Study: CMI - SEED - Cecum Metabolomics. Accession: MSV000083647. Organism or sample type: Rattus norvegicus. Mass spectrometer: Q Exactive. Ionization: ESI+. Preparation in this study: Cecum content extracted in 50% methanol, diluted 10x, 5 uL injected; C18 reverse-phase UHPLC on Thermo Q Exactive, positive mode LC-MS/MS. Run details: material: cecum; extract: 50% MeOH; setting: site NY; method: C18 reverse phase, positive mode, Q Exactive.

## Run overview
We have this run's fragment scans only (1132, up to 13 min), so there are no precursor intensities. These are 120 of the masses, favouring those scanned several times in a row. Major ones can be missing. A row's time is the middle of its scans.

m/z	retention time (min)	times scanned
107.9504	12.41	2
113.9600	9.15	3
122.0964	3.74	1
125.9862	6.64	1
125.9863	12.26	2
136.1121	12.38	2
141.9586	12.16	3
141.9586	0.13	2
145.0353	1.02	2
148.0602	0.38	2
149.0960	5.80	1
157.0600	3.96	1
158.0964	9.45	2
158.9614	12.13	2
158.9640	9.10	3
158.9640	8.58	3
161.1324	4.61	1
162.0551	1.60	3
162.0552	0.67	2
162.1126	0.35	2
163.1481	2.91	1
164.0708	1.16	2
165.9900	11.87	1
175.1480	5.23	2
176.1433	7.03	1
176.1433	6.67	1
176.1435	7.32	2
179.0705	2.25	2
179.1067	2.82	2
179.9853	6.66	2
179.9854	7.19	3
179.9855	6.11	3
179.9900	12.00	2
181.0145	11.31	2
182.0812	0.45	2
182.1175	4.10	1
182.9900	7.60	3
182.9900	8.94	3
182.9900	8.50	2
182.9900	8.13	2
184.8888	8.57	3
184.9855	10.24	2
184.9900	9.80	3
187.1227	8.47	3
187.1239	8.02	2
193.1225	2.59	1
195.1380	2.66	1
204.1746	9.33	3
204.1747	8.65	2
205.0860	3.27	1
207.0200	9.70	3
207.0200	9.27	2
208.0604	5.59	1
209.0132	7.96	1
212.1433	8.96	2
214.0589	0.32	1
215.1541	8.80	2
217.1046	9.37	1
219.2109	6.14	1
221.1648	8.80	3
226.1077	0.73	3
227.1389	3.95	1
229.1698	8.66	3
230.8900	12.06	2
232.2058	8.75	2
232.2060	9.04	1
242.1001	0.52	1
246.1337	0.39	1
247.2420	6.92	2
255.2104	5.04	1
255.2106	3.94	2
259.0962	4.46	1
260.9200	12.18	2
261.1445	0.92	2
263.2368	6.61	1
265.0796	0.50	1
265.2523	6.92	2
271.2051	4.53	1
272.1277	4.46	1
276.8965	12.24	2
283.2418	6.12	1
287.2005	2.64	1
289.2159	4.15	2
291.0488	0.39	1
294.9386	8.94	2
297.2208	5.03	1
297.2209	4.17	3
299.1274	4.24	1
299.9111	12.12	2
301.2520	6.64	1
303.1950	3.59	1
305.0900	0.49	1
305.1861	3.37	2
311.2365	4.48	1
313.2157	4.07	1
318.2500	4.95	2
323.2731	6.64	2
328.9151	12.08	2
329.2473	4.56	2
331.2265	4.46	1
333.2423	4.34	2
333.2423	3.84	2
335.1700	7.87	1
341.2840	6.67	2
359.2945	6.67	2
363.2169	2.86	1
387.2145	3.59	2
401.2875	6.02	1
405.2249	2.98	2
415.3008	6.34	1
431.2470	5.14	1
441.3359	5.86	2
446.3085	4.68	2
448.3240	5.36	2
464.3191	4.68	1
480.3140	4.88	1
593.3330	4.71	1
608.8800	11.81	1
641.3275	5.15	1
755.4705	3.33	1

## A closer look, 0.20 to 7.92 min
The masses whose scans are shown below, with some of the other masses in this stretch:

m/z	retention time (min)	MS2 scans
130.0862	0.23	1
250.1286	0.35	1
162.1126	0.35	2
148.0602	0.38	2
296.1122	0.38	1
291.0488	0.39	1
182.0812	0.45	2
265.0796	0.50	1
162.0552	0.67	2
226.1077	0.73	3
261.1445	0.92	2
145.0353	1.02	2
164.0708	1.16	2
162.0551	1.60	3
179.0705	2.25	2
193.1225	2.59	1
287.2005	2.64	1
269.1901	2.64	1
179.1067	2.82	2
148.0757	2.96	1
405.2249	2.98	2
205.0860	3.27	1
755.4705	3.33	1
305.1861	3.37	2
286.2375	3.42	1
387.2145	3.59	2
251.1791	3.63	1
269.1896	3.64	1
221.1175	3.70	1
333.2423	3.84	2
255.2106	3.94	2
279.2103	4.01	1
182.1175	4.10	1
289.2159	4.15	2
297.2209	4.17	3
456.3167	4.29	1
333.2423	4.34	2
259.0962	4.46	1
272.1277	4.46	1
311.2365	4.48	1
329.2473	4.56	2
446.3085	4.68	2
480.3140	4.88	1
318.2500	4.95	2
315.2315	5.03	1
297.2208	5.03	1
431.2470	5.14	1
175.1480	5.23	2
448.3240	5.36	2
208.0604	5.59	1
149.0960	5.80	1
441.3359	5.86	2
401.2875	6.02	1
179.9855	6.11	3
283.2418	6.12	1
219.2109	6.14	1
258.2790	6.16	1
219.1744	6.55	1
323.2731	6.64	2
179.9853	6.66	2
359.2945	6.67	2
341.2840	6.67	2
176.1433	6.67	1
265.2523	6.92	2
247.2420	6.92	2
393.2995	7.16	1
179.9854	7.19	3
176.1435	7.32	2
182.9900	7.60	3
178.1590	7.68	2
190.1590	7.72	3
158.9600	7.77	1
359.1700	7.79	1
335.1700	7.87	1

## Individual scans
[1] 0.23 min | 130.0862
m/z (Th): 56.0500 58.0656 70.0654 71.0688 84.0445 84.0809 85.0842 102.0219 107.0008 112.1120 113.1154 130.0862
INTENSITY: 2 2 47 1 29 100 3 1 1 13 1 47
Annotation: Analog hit: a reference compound | CCNC(CC(=O)O)C(=O)O | [M+H]+ | delta -31.9898 | -O2. 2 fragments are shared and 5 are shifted. So [M+H]+ of C6H11NO2. Probably two oxygens fewer; the site is not known. The formula is firmer than the structure.
Fragment ions:
- 56.0500 C3H6N+ (loss of C3H6O2)
- 70.0654 C4H8N+ (loss of C2H4O2)
- 84.0809 C5H10N+ (loss of CH2O2)
- 130.0862 precursor

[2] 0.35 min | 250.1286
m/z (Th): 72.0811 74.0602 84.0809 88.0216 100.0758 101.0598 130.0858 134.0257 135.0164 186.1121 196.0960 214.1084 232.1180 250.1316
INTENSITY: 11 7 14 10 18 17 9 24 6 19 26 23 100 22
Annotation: Ion C10H20NO6+, likely [M+H]+ of C10H19NO6; structure open. (p = 0.89).
Candidates for C10H19NO6 [M+H]+, with the chance of each:
- CC(C)C(NCC(=O)C(O)C(O)CO)C(=O)O, p=7%
- CC(C)C(NCC1(O)OCC(O)C1O)C(=O)O (in silico), p=7%
- something else, p=86%
Fragment ions:
- 72.0811 C4H10N+
- 74.0602 C3H8NO+
- 84.0809 C5H10N+
- 100.0758 C5H10NO+
- 101.0598 C5H9O2+
- 130.0858 C6H12NO2+
- 186.1121 C9H16NO3+ (loss of CH2O2 + H2O)
- 196.0960 C10H14NO3+ (loss of 3 H2O)
- 214.1084 C10H16NO4+ (loss of 2 H2O)
- 232.1180 C10H18NO5+ (loss of H2O)

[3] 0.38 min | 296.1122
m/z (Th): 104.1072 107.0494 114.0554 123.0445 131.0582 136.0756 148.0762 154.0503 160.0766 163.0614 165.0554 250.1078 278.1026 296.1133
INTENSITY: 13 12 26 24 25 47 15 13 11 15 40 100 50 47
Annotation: Ion formula C14H18NO6+; adduct and structure open. (p = 0.99). Likely class: Carboxylic acids and derivatives.
Fragment ions:
- 107.0494 C7H7O+
- 114.0554 C5H8NO2+
- 123.0445 C7H7O2+
- 136.0756 C8H10NO+
- 148.0762 C9H10NO+
- 154.0503 C7H8NO3+
- 160.0766 C10H10NO+
- 165.0554 C9H9O3+
- 250.1078 C13H16NO4+ (loss of CH2O2)
- 278.1026 C14H16NO5+ (loss of H2O)
- 296.1133 precursor

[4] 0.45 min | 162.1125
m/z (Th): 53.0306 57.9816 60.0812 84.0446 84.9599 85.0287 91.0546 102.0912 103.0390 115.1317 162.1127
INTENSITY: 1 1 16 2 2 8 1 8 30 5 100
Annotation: Ion formula C7H16NO3+; adduct and structure open. (p = 1.00).
Fragment ions:
- 60.0812 C3H10N+
- 84.0446 C4H6NO+
- 85.0287 C4H5O2+
- 102.0912 C5H12NO+ (loss of C2H4O2)
- 103.0390 C4H7O3+ (loss of C3H9N)
- 162.1127 precursor

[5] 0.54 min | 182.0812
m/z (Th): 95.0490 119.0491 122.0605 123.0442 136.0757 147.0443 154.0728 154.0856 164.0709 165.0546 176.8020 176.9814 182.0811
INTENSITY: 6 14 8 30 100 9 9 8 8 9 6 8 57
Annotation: [M+H]+ of Tyrosine (C9H11NO3); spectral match. NC(Cc1ccc(O)cc1)C(=O)O. (Carboxylic acids and derivatives).
Fragment ions:
- 95.0490 C6H7O+ (loss of C3H5NO2)
- 119.0491 C8H7O+ (loss of CH5NO2)
- 123.0442 C7H7O2+ (loss of C2H5NO)
- 136.0757 C8H10NO+ (loss of CH2O2)
- 147.0443 C9H7O2+ (loss of H2O + NH3)
- 165.0546 C9H9O3+ (loss of NH3)
- 182.0811 precursor

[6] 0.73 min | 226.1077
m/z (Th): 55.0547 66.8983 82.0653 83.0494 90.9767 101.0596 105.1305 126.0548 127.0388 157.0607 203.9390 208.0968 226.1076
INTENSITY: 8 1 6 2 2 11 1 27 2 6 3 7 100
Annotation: Tentative composition C11H16NO4+. (p = 0.63).
Candidates for C11H15NO4 [M+H]+, with the chance of each:
- 5-(3-hydroxy-2-methyl-4-oxo-1-pyridinyl)pentanoic acid, Cc1c(O)c(=O)ccn1CCCCC(=O)O, p=35%
- something else, p=65%
Fragment ions:
- 55.0547 C4H7+
- 82.0653 C5H8N+
- 83.0494 C5H7O+
- 101.0596 C5H9O2+
- 126.0548 C6H8NO2+
- 127.0388 C6H7O3+ (loss of C5H9NO)
- 208.0968 C11H14NO3+ (loss of H2O)
- 226.1076 precursor

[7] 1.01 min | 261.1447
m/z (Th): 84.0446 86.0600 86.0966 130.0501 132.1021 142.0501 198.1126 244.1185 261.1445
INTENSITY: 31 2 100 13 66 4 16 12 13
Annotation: [M+H]+, C11H20N2O5, CC(C)CC(NC(=O)CCC(N)C(=O)O)C(=O)O, gamma-Glutamylleucine [level 2] Regioisomers cannot be ruled out by MS2. (Organic acids and derivatives > Carboxylic acids and derivatives).
Fragment ions:
- 84.0446 C4H6NO+
- 86.0600 C4H8NO+
- 86.0966 C5H12N+
- 130.0501 C5H8NO3+
- 132.1021 C6H14NO2+
- 142.0501 C6H8NO3+
- 198.1126 C10H16NO3+ (loss of CH5NO2)
- 244.1185 C11H18NO5+ (loss of NH3)
- 261.1445 precursor

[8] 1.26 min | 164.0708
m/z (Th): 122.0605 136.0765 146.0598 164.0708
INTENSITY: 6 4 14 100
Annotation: Ion C9H10NO2+, likely [M+H]+ of C9H9NO2; structure open. (p = 0.92).
Candidates for C9H9NO2 [M+H]+, with the chance of each:
- 1,6,7,8-tetrahydroquinoline-2,5-dione, O=C1CCCc2[nH]c(=O)ccc21, p=13%
- 1-(2,3-dihydro-1,3-benzoxazol-4-yl)ethanone, CC(=O)c1cccc2c1NCO2, p=7%
- 1,2,4,6-tetrahydroquinoline-3,5-dione, O=C1CNC2=C(C1)C(=O)CC=C2, p=7%
- something else, p=73%
Fragment ions:
- 122.0605 C7H8NO+ (loss of C2H2O)
- 136.0765 C8H10NO+ (loss of CO)
- 146.0598 C9H8NO+ (loss of H2O)
- 164.0708 precursor

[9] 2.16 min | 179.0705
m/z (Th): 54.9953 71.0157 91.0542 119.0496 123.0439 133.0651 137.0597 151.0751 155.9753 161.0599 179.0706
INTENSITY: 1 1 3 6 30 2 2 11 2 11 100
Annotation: Ion C10H11O3+, likely [M+H]+ of C10H10O3; structure open. (p = 0.94).
Candidates for C10H10O3 [M+H]+, with the chance of each:
- 5,6-dihydroxy-2-methyl-2,3-dihydroinden-1-one, CC1Cc2cc(O)c(O)cc2C1=O, p=18%
- 3-(3,4-dihydroxyphenyl)-2-methylprop-2-enal, CC(C=O)=Cc1ccc(O)c(O)c1, p=4%
- 6,7-dihydroxy-3,4-dihydro-2H-naphthalen-1-one, O=C1CCCc2cc(O)c(O)cc21, p=3%
- something else, p=75%
Fragment ions:
- 91.0542 C7H7+ (loss of C3H4O3)
- 119.0496 C8H7O+ (loss of C2H4O2)
- 123.0439 C7H7O2+ (loss of C3H4O)
- 133.0651 C9H9O+ (loss of CH2O2)
- 137.0597 C8H9O2+ (loss of C2H2O)
- 151.0751 C9H11O2+ (loss of CO)
- 161.0599 C10H9O2+ (loss of H2O)
- 179.0706 precursor

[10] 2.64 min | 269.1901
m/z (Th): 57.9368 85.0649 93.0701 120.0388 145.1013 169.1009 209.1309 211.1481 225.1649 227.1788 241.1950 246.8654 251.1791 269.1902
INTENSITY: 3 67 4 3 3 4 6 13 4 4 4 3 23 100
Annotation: Ion formula C19H25O+; adduct and structure open. (p = 1.00).
Fragment ions:
- 85.0649 C5H9O+
- 93.0701 C7H9+
- 145.1013 C11H13+
- 169.1009 C13H13+
- 211.1481 C16H19+ (loss of C3H6O)
- 227.1788 C17H23+ (loss of C2H2O)
- 241.1950 C18H25+ (loss of CO)
- 251.1791 C19H23+ (loss of H2O)
- 269.1902 precursor

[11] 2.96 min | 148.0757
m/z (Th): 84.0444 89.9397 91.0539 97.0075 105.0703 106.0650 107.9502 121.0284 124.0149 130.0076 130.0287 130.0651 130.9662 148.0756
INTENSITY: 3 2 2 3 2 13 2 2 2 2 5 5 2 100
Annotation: Ion formula C9H10NO+; adduct and structure open. (p = 1.00).
Fragment ions:
- 84.0444 C4H6NO+ (loss of C5H4)
- 91.0539 C7H7+ (loss of C2H3NO)
- 105.0703 C8H9+ (loss of HNCO)
- 106.0650 C7H8N+ (loss of C2H2O)
- 130.0651 C9H8N+ (loss of H2O)
- 148.0756 precursor

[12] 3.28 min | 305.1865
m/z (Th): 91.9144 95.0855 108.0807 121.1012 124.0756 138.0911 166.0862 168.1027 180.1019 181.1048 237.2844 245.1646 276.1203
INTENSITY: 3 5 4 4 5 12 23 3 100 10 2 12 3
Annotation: Ion formula C17H25N2O3+; adduct and structure open. (p = 0.98).
Fragment ions:
- 95.0855 C7H11+
- 108.0807 C7H10N+
- 124.0756 C7H10NO+
- 138.0911 C8H12NO+
- 166.0862 C9H12NO2+
- 180.1019 C10H14NO2+
- 245.1646 C15H21N2O+ (loss of C2H4O2)

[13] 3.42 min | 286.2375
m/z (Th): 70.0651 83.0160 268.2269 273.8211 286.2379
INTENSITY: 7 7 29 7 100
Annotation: Ion formula C16H32NO3+; adduct and structure open. (p = 0.90).
Candidates for C16H31NO3 [M+H]+, with the chance of each:
- 12-morpholin-4-yldodecanoic acid, O=C(O)CCCCCCCCCCCN1CCOCC1, p=13%
- 4-(1-hydroxy-2-morpholin-4-ylethyl)decanal, CCCCCCC(CCC=O)C(O)CN1CCOCC1, p=8%
- something else, p=79%
Fragment ions:
- 70.0651 C4H8N+
- 268.2269 C16H30NO2+ (loss of H2O)
- 286.2379 precursor

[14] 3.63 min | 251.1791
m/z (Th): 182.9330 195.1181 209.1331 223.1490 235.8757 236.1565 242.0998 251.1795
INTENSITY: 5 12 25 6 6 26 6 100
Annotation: Ion formula C19H23+; adduct and structure open. (p = 0.99).
Fragment ions:
- 209.1331 C16H17+ (loss of C3H6)
- 223.1490 C17H19+ (loss of C2H4)
- 236.1565 C18H20+•
- 251.1795 precursor

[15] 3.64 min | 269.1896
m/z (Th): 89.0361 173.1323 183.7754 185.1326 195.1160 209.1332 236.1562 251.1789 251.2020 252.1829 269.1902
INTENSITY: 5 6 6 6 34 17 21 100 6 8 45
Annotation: Ion formula C19H25O+; adduct and structure open. (p = 0.99).
Fragment ions:
- 173.1323 C13H17+ (loss of C6H8O)
- 185.1326 C14H17+ (loss of C5H8O)
- 195.1160 C15H15+ (loss of C4H10O)
- 209.1332 C16H17+ (loss of C3H8O)
- 236.1562 C18H20+•
- 251.1789 C19H23+ (loss of H2O)
- 269.1902 precursor

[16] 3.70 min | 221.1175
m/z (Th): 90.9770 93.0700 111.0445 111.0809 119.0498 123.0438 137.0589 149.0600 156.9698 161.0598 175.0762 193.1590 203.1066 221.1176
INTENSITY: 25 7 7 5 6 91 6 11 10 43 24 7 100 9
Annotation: Ion formula C13H17O3+; adduct and structure open. (p = 0.99).
Fragment ions:
- 93.0700 C7H9+
- 111.0445 C6H7O2+
- 111.0809 C7H11O+
- 119.0498 C8H7O+
- 123.0438 C7H7O2+ (loss of C6H10O)
- 137.0589 C8H9O2+ (loss of C5H8O)
- 149.0600 C9H9O2+ (loss of C4H8O)
- 161.0598 C10H9O2+ (loss of C3H8O)
- 175.0762 C11H11O2+ (loss of C2H6O)
- 203.1066 C13H15O2+ (loss of H2O)
- 221.1176 precursor

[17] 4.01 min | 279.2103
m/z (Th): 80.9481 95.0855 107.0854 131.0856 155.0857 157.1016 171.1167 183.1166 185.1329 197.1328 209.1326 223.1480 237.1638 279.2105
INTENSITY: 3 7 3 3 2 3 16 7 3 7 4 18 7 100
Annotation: Tentative composition C21H27+. (p = 0.64).
Fragment ions:
- 95.0855 C7H11+
- 107.0854 C8H11+
- 131.0856 C10H11+
- 155.0857 C12H11+
- 157.1016 C12H13+
- 171.1167 C13H15+
- 183.1166 C14H15+ (loss of C7H12)
- 185.1329 C14H17+ (loss of C7H10)
- 197.1328 C15H17+ (loss of C6H10)
- 209.1326 C16H17+ (loss of C5H10)
- 223.1480 C17H19+ (loss of C4H8)
- 237.1638 C18H21+ (loss of C3H6)
- 279.2105 precursor

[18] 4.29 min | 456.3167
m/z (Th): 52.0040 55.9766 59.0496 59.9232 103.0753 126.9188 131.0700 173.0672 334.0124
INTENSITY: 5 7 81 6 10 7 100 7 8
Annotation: Ion C21H46NO9+, likely [M+NH4]+ of C21H42O9; structure open. (p = 0.97).
Candidates for C21H42O9 [M+NH4]+, with the chance of each:
- CC(O)COC(C)COC(C)COC(C)COC(C)COC(C)COC(C)C(=O)O (in silico), p=15%
- CC(O)COC(C)COC(C)COC(C)COC(C)COC(C)COCCC(=O)O, p=5%
- something else, p=80%
Fragment ions:
- 59.0496 C3H7O+
- 103.0753 C5H11O2+
- 131.0700 C6H11O3+

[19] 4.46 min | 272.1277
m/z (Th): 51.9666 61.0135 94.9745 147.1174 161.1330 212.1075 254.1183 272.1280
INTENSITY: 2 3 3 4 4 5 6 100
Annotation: Ion formula C16H18NO3+; adduct and structure open. (p = 0.96).
Fragment ions:
- 147.1174 C11H15+
- 212.1075 C14H14NO+ (loss of C2H4O2)
- 254.1183 C16H16NO2+ (loss of H2O)
- 272.1280 precursor

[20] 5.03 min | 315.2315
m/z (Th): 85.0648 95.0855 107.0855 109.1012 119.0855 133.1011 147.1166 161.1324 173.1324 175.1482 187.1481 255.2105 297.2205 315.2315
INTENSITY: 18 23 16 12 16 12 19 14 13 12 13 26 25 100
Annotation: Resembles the [M+H-H2O]+ spectrum of pregnenolone (CC(=O)C1CCC2C3CC=C4CC(O)CCC4(C)C3CCC12C, m/z 299.2369); the precursor differs by +O. 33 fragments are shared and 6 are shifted. Ion formula C21H31O2+. Probably an extra oxygen (hydroxylated or oxidized form); the site is not known. The link is tentative.
Fragment ions:
- 85.0648 C5H9O+
- 95.0855 C7H11+
- 107.0855 C8H11+
- 109.1012 C8H13+
- 119.0855 C9H11+
- 133.1011 C10H13+
- 147.1166 C11H15+
- 161.1324 C12H17+
- 173.1324 C13H17+
- 175.1482 C13H19+
- 187.1481 C14H19+
- 255.2105 C19H27+ (loss of C2H4O2)
- 297.2205 C21H29O+ (loss of H2O)
- 315.2315 precursor

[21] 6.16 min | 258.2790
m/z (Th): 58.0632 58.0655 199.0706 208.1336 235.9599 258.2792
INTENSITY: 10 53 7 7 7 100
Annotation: Ion formula C16H36NO+; adduct and structure open. (p = 0.96).
Fragment ions:
- 58.0655 C3H8N+
- 258.2792 precursor

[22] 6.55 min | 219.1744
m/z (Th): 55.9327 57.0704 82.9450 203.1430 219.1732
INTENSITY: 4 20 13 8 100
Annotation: Ion formula C15H23O+; adduct and structure open. (p = 0.98).
Fragment ions:
- 57.0704 C4H9+
- 203.1430 C14H19O+ (loss of CH4)
- 219.1732 precursor

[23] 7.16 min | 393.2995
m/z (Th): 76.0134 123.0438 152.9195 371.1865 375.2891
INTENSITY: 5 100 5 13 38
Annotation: Ion C24H41O4+, likely [M+H]+ of C24H40O4; structure open. (p = 0.96).
Candidates for C24H40O4 [M+H]+, with the chance of each:
- O=C(O)CCCCCCCCCCCCCCCCCc1cc(O)cc(O)c1 (in silico), p=7%
- Dihydromerulinic acid A, CCCCCCCCCCCCCCCCCc1cc(O)cc(O)c1C(=O)O, p=6%
- 18-(2,6-dihydroxyphenyl)octadecanoic acid, O=C(O)CCCCCCCCCCCCCCCCCc1c(O)cccc1O, p=3%
- something else, p=84%
Fragment ions:
- 123.0438 C7H7O2+
- 375.2891 C24H39O3+ (loss of H2O)

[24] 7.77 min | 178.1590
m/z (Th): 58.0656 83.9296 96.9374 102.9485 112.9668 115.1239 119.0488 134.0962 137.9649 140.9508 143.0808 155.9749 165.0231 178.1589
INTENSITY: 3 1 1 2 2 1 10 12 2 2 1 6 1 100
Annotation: Tentative composition C12H20N+.

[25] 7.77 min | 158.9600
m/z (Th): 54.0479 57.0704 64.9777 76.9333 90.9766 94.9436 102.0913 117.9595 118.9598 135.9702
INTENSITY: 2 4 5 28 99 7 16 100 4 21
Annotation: Likely inorganic or metal-containing ion. (p = 0.80)

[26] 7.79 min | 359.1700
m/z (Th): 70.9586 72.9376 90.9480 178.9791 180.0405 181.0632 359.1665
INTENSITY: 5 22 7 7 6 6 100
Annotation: Probably not a sample metabolite as such: iron adduct ion, FeC17H35O2S+. This scan alone may not settle the call. (p = 0.80)

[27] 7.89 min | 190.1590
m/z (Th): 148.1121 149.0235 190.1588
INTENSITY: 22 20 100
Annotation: Ion formula C13H20N+; adduct and structure open. (p = 1.00).
Candidates for C13H19N [M+H]+, with the chance of each:
- 3,3-dimethyl-6-propan-2-yl-1,2-dihydroindole, CC(C)c1ccc2c(c1)NCC2(C)C, p=4%
- 2-methyl-8-propan-2-yl-1,2,3,4-tetrahydroquinoline, CC1CCc2cccc(C(C)C)c2N1, p=4%
- 3,3-dimethyl-7-propan-2-yl-1,2-dihydroindole, CC(C)c1cccc2c1NCC2(C)C, p=4%
- something else, p=88%
Fragment ions:
- 148.1121 C10H14N+ (loss of C3H6)
- 190.1588 precursor

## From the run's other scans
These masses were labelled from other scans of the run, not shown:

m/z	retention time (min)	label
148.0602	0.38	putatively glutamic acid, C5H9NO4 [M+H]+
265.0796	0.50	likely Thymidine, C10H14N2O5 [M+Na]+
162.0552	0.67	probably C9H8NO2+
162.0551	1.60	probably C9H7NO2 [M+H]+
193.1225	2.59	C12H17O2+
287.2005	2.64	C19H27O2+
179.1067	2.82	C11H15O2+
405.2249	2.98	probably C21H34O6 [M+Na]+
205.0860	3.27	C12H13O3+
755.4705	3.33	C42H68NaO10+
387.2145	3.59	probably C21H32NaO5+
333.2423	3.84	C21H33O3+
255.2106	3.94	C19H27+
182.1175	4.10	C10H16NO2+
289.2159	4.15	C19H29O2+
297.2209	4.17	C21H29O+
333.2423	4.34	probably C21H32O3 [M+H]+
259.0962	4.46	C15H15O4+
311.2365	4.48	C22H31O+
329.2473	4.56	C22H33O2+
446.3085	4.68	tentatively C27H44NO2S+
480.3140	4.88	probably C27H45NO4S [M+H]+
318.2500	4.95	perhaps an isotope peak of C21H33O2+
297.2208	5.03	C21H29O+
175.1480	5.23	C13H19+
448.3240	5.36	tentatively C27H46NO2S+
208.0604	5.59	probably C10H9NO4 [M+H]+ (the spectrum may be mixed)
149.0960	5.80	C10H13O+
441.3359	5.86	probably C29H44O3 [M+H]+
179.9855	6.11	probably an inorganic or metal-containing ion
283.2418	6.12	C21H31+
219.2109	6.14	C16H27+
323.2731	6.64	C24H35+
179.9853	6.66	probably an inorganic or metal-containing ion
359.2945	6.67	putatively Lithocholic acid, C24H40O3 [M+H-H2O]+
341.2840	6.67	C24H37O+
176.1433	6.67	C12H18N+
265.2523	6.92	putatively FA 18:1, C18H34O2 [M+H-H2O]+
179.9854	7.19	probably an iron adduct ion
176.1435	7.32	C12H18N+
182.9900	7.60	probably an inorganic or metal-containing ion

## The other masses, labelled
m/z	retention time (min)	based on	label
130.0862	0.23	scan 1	probably C6H11NO2 [M+H]+
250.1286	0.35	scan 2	probably C10H19NO6 [M+H]+
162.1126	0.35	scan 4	C7H16NO3+
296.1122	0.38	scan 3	C14H18NO6+
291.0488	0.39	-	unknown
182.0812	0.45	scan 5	putatively Tyrosine, C9H11NO3 [M+H]+
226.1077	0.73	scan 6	tentatively C11H16NO4+
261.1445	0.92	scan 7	putatively gamma-Glutamylleucine or an isomer, C11H20N2O5 [M+H]+
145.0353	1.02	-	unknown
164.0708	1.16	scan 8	probably C9H9NO2 [M+H]+
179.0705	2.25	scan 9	probably C10H10O3 [M+H]+
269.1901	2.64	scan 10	C19H25O+
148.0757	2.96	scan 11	C9H10NO+
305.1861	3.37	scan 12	C17H25N2O3+
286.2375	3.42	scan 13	C16H32NO3+
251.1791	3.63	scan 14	C19H23+
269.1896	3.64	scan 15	C19H25O+
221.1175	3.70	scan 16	C13H17O3+
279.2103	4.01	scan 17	tentatively C21H27+
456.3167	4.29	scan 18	probably C21H42O9 [M+NH4]+
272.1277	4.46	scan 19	C16H18NO3+
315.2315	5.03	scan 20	C21H31O2+
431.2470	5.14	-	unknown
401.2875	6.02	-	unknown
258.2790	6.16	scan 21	C16H36NO+
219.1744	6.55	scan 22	C15H23O+
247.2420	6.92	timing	probably [M+H-2H2O]+ of the molecule that gives 265.2523 (putatively FA 18:1)
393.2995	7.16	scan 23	probably C24H40O4 [M+H]+
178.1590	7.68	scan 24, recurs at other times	tentatively C12H20N+ (perhaps background, or a peak's tail)
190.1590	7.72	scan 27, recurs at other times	C13H20N+ (perhaps background, or a peak's tail)
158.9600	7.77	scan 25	probably an inorganic or metal-containing ion
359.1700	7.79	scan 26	probably an iron adduct ion
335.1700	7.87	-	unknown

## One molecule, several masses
- At 6.92 min, 2 masses probably come from one molecule, putatively FA 18:1 (C18H34O2): 265.2523 [M+H-H2O]+ and 247.2420 [M+H-2H2O]+.